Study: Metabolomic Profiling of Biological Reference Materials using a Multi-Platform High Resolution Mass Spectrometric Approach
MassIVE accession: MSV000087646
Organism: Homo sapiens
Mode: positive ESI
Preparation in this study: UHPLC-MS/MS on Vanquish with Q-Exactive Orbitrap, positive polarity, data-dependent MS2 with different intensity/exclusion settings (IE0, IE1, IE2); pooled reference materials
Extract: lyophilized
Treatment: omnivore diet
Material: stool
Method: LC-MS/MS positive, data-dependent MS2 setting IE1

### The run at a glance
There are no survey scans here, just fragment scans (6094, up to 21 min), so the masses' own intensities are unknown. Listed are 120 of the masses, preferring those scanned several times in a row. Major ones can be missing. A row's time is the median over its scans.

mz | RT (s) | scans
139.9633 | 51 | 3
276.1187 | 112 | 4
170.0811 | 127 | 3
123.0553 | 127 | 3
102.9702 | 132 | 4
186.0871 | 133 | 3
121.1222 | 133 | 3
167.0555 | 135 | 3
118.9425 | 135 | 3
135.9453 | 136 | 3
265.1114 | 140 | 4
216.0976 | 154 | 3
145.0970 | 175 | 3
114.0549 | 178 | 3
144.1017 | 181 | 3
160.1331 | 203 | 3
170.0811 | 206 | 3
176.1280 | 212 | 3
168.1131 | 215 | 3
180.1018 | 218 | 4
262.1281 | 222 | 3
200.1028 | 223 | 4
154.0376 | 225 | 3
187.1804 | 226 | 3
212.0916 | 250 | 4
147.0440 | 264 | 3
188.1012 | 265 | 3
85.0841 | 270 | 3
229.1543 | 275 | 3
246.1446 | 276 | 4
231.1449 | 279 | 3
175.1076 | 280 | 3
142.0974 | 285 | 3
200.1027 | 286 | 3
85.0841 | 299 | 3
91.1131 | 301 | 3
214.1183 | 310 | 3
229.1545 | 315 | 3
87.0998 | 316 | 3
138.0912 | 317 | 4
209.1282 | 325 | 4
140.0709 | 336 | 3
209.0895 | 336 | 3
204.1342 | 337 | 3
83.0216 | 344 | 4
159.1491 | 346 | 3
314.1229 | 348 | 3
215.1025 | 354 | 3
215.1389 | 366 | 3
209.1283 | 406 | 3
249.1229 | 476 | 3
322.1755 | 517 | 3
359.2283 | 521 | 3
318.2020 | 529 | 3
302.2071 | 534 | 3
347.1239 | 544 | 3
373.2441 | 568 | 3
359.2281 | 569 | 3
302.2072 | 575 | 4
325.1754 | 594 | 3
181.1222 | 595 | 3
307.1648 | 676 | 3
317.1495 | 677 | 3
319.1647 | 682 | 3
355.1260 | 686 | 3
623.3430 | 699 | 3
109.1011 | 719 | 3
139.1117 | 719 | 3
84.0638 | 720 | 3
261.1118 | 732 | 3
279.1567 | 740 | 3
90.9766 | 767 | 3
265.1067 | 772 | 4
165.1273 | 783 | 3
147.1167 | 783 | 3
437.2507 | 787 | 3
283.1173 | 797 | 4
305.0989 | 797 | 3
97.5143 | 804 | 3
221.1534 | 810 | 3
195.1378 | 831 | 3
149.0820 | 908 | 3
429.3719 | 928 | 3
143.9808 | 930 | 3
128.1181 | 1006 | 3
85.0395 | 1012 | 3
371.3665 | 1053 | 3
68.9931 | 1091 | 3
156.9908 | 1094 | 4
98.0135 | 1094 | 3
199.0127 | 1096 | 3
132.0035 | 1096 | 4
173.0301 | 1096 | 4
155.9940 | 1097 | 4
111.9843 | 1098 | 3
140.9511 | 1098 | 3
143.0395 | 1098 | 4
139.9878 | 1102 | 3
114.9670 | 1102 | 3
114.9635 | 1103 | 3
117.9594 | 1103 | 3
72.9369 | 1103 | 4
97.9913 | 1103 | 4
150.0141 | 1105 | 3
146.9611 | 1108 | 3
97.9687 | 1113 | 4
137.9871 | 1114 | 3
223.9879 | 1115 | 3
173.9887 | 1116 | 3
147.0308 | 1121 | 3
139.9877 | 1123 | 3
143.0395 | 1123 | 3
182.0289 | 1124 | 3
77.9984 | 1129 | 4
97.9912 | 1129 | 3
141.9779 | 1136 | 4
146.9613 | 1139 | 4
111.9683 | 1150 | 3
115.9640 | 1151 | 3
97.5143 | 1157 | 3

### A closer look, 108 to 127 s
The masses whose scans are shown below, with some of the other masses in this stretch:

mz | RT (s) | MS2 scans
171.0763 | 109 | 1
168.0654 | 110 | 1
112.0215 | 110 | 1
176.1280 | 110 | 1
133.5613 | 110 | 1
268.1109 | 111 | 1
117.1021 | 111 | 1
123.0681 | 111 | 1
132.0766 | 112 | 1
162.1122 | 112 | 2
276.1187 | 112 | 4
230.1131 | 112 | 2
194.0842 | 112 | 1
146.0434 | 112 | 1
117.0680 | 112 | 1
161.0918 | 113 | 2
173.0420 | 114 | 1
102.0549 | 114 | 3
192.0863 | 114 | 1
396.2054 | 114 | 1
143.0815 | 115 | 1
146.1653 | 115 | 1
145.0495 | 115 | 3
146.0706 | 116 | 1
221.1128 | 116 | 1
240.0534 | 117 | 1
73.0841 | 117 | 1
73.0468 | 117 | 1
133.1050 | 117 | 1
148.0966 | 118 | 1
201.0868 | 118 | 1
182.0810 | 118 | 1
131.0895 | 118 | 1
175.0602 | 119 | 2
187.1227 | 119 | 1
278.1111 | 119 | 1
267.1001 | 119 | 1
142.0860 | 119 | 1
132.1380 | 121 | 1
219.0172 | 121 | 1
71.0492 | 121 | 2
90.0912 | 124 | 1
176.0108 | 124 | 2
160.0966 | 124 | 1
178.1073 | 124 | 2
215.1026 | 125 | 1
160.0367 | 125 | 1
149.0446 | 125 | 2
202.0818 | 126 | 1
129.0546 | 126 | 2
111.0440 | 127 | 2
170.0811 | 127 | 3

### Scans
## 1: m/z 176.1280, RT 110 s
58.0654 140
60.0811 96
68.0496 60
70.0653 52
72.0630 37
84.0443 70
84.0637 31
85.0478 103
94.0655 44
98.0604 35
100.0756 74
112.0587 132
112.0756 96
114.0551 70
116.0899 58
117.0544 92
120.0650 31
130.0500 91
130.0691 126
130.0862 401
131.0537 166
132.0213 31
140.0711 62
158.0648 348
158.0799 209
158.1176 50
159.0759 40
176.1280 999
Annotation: Ion C8H18NO3+, likely [M+H]+ of C8H17NO3; structure open.

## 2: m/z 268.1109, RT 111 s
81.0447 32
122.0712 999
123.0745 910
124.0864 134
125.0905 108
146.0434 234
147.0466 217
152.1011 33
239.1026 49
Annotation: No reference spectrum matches. No formula scored well. Small ions: 124.0864 C6H10N3+, 122.0712 C6H8N3+.

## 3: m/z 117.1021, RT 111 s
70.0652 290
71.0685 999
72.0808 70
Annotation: Ion formula C5H13N2O+; adduct and structure open. Much of the strong signal is not assigned to this ion.

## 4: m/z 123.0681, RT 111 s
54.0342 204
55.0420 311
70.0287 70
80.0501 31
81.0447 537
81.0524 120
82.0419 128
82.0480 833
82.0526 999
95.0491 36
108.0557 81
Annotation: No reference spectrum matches. No formula scored well. Small ions: 108.0557 C5H6N3+, 81.0447 C4H5N2+, 70.0287 C3H4NO+, 54.0342 C3H4N+.

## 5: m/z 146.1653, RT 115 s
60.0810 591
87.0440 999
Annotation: Ion formula C7H20N3+; adduct and structure open.

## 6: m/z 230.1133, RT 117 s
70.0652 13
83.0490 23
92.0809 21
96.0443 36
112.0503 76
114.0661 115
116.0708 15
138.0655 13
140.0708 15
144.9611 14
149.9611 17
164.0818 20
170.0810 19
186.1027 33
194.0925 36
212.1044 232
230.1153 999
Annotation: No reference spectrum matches. No formula scored well. Mass differences fit 2 H2O to 194.0925. Small ions: 170.0810 C8H12NO3+, 140.0708 C7H10NO2+, 116.0708 C5H10NO2+, 114.0661 C4H8N3O+, 112.0503 C4H6N3O+, 96.0443 C5H6NO+, 83.0490 C5H7O+, 70.0652 C4H8N+.

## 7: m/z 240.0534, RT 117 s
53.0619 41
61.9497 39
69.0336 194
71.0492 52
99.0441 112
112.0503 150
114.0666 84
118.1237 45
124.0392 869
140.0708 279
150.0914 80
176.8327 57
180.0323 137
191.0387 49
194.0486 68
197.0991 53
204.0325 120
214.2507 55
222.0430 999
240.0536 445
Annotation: Best ion formula, uncertain: C7H14NO6S+. This spectrum alone may not be enough to confirm it. Confidence 0.53.
Candidates for C7H15NO7S [M+H-H2O]+, with the chance of each: O=CC(O)C(O)C(O)CNCCS(=O)(=O)O (in silico), p=0.10; other, p=0.90
Peak formulas, by exact mass: m/z 69.0336 C4H5O+; m/z 71.0492 C4H7O+; m/z 99.0441 C5H7O2+; m/z 124.0392 C6H6NO2+; m/z 140.0708 C7H10NO2+; m/z 180.0323 C5H10NO4S+ (loss of C2H4O2); m/z 194.0486 C6H12NO4S+ (loss of CH2O2); m/z 204.0325 C7H10NO4S+ (loss of 2 H2O); m/z 222.0430 C7H12NO5S+ (loss of H2O); m/z 240.0536 precursor

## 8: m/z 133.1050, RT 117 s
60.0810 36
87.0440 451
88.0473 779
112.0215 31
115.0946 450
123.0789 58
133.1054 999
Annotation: Ion formula C6H14NO2+; adduct and structure open. The selected precursor is its M+1 isotope peak.

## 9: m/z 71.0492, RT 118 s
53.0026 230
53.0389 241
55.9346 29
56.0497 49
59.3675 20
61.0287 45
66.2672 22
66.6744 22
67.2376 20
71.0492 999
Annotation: Best ion formula, uncertain: C4H7O+.

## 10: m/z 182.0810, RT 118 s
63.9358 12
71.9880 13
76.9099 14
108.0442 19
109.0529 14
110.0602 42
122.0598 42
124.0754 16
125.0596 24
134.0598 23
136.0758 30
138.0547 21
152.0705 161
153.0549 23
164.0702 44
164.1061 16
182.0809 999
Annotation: Ion C9H12NO3+, likely [M+H]+ of C9H11NO3; structure open. Confidence 0.78.
Peak formulas, by exact mass: m/z 108.0442 C6H6NO+ (loss of C3H6O2); m/z 110.0602 C6H8NO+ (loss of C3H4O2); m/z 122.0598 C7H8NO+ (loss of C2H4O2); m/z 124.0754 C7H10NO+ (loss of C2H2O2); m/z 125.0596 C7H9O2+ (loss of C2H3NO); m/z 134.0598 C8H8NO+ (loss of CH4O2); m/z 136.0758 C8H10NO+ (loss of CH2O2); m/z 138.0547 C7H8NO2+ (loss of C2H4O); m/z 152.0705 C8H10NO2+ (loss of CH2O); m/z 153.0549 C8H9O3+ (loss of CH3N); m/z 164.0702 C9H10NO2+ (loss of H2O); m/z 182.0809 precursor

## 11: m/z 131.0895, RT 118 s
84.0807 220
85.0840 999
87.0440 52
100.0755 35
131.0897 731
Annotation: Ion formula C6H12NO2+; adduct and structure open. The selected precursor is its M+1 isotope peak.

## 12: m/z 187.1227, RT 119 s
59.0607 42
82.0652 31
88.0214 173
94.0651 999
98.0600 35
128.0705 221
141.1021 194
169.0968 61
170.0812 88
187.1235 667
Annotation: Ion formula C12H15N2+; adduct and structure open. Confidence 0.94.
Peak formulas, by exact mass: m/z 59.0607 C2H7N2+; m/z 94.0651 C6H8N+ (loss of C6H7N); m/z 187.1235 precursor

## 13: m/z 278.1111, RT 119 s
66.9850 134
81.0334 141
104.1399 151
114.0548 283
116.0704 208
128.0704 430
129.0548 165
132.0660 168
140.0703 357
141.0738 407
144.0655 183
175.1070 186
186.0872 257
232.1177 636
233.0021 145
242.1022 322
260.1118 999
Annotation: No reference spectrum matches. No formula scored well. Small ions: 144.0655 C6H10NO3+, 140.0703 C7H10NO2+, 132.0660 C5H10NO3+, 129.0548 C6H9O3+, 128.0704 C6H10NO2+, 116.0704 C5H10NO2+, 114.0548 C5H8NO2+, 81.0334 C5H5O+.

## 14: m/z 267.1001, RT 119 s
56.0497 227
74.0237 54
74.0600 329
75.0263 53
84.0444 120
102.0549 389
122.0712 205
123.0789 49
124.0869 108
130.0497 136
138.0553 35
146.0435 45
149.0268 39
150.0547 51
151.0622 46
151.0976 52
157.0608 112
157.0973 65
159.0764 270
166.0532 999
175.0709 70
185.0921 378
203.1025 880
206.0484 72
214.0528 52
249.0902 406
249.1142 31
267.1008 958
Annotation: Ion C9H19N2O5S+, likely [M+H]+ of C9H18N2O5S; structure open. Confidence 0.97. Likely class: Carboxylic acids and derivatives.
Candidates for C9H18N2O5S [M+H]+, with the chance of each: CC(O)C(N)C(=O)NC(CCS(C)=O)C(=O)O, p=0.20; CC(O)C(NC(=O)C(N)CCS(C)=O)C(=O)O (in silico), p=0.07; other, p=0.73
Peak formulas, by exact mass: m/z 56.0497 C3H6N+; m/z 74.0237 C2H4NO2+; m/z 74.0600 C3H8NO+; m/z 75.0263 C3H7S+; m/z 84.0444 C4H6NO+; m/z 102.0549 C4H8NO2+; m/z 130.0497 C5H8NO3+; m/z 150.0547 C8H8NO2+; m/z 157.0608 C6H9N2O3+; m/z 157.0973 C7H13N2O2+; m/z 159.0764 C6H11N2O3+; m/z 166.0532 C5H12NO3S+; m/z 175.0709 C6H11N2O4+ (loss of C3H8OS); m/z 185.0921 C8H13N2O3+; m/z 203.1025 C8H15N2O4+ (loss of CH4OS); m/z 206.0484 C7H12NO4S+ (loss of C2H7NO); m/z 214.0528 C9H12NO3S+ (loss of 2 H2O + NH3); m/z 249.0902 C9H17N2O4S+ (loss of H2O); m/z 267.1008 precursor

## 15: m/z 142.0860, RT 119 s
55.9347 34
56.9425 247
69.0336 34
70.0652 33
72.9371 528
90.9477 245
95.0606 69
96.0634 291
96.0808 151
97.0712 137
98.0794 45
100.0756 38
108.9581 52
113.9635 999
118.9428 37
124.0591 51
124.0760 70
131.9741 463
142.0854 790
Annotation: Best ion formula, uncertain: C7H12NO2+.

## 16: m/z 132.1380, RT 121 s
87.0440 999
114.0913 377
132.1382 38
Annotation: Ion formula C7H18NO+; adduct and structure open. A better scan would help confirm this. Much of the strong signal is not assigned to this ion.

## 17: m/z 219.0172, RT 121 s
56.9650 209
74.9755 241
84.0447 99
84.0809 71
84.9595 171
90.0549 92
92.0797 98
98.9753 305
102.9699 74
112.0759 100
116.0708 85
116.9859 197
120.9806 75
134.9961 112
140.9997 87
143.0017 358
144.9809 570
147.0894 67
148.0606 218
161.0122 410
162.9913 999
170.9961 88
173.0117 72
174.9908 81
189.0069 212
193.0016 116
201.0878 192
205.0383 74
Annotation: Likely calcium adduct ion: CaC6H11O6+. Confidence 0.56.

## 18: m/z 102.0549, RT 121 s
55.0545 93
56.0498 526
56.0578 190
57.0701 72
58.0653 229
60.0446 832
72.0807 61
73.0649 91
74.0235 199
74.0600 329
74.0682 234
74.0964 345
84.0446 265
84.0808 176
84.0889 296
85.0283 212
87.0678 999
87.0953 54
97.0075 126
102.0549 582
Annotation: Ion formula C4H8NO2+; adduct and structure open. Confidence 1.00.
Peak formulas, by exact mass: m/z 56.0498 C3H6N+ (loss of CH2O2); m/z 58.0653 C3H8N+ (loss of CO2); m/z 60.0446 C2H6NO+ (loss of C2H2O); m/z 74.0235 C2H4NO2+ (loss of C2H4); m/z 74.0600 C3H8NO+ (loss of CO); m/z 84.0446 C4H6NO+ (loss of H2O); m/z 85.0283 C4H5O2+ (loss of NH3); m/z 102.0549 precursor

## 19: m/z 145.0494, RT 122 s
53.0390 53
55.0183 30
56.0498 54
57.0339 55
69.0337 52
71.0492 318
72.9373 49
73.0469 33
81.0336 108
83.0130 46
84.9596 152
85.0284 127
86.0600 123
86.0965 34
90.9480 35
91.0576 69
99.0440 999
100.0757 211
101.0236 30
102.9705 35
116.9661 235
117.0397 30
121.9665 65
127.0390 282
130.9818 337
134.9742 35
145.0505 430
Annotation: Ion formula C6H9O4+; adduct and structure open. Possibly formed in the source. Confidence 1.00.
Peak formulas, by exact mass: m/z 53.0390 C4H5+ (loss of C2H4O4); m/z 57.0339 C3H5O+ (loss of C3H4O3); m/z 69.0337 C4H5O+ (loss of C2H4O3); m/z 71.0492 C4H7O+ (loss of C2H2O3); m/z 81.0336 C5H5O+ (loss of CH2O2 + H2O); m/z 83.0130 C4H3O2+ (loss of C2H6O2); m/z 85.0284 C4H5O2+ (loss of C2H4O2); m/z 99.0440 C5H7O2+ (loss of CH2O2); m/z 127.0390 C6H7O3+ (loss of H2O); m/z 145.0505 precursor

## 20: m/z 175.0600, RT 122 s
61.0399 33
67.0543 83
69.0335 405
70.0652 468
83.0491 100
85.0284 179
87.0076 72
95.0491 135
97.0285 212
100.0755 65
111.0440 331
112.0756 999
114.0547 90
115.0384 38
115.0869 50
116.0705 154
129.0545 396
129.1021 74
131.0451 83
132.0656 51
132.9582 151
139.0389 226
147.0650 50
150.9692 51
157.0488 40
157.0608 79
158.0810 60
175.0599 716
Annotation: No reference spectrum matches. No formula scored well. Mass differences fit 2 H2O to 139.0389, CH2O2 to 129.0545, CH2O2 + H2O to 111.0440. Small ions: 129.0545 C6H9O3+, 114.0547 C5H8NO2+, 112.0756 C6H10NO+, 111.0440 C6H7O2+, 97.0285 C5H5O2+, 95.0491 C6H7O+, 87.0076 C3H3O3+, 85.0284 C4H5O2+, 83.0491 C5H7O+, 70.0652 C4H8N+, 69.0335 C4H5O+, 67.0543 C5H7+. Commonly read as 70.0652 (proline immonium), though other structures fit.

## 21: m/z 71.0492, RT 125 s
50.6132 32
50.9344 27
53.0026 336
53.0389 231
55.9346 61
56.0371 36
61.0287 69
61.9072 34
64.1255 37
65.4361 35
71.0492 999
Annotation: Best ion formula, uncertain: C4H7O+.

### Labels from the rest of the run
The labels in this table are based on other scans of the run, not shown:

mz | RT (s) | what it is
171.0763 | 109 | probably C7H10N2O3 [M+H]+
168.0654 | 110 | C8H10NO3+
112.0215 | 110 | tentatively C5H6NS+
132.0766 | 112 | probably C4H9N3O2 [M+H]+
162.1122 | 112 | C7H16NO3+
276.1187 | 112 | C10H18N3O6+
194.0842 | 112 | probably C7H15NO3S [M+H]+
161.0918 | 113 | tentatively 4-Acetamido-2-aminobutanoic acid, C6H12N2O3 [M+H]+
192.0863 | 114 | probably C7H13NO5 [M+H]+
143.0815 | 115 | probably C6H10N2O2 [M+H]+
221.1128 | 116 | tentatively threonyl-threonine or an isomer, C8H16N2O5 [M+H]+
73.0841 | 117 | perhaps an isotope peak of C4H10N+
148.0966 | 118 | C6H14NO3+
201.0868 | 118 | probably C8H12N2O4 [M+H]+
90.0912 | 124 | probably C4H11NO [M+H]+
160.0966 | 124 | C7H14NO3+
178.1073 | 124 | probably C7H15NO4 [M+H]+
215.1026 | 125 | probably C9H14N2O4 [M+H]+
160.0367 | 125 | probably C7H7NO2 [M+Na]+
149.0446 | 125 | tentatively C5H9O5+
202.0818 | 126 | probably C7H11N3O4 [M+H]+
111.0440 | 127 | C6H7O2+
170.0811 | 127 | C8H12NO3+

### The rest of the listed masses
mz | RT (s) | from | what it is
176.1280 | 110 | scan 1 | probably C8H17NO3 [M+H]+
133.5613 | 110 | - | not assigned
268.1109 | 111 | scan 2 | not assigned
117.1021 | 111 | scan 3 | probably C5H13N2O+ (the spectrum may be mixed)
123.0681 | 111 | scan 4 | not assigned
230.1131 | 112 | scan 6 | not assigned
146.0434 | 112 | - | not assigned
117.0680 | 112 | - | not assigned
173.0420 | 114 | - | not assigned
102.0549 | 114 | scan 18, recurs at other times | C4H8NO2+ (perhaps background, or a peak's tail)
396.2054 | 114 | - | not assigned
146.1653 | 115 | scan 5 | probably C7H20N3+
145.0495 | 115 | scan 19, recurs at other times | C6H9O4+ (perhaps background, or a peak's tail)
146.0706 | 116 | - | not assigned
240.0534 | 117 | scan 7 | tentatively C7H14NO6S+
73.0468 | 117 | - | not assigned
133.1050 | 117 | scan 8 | perhaps an isotope peak of C6H14NO2+
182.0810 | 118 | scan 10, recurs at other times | probably C9H11NO3 [M+H]+ (perhaps background, or a peak's tail)
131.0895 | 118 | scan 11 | perhaps an isotope peak of C6H12NO2+
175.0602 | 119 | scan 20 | not assigned
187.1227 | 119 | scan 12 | C12H15N2+
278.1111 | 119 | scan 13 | not assigned
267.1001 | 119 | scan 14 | probably C9H18N2O5S [M+H]+
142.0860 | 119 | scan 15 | tentatively C7H12NO2+
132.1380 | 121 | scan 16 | probably C7H18NO+ (the spectrum may be mixed)
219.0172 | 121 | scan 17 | probably a calcium adduct ion
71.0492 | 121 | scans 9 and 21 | tentatively C4H7O+
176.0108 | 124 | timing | probably [M+K]+ of the molecule that gives 160.0367 (C7H7NO2)
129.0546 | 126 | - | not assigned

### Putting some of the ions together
- At 125 s, 2 masses probably come from one molecule, C7H7NO2: 160.0367 [M+Na]+ and 176.0108 [M+K]+.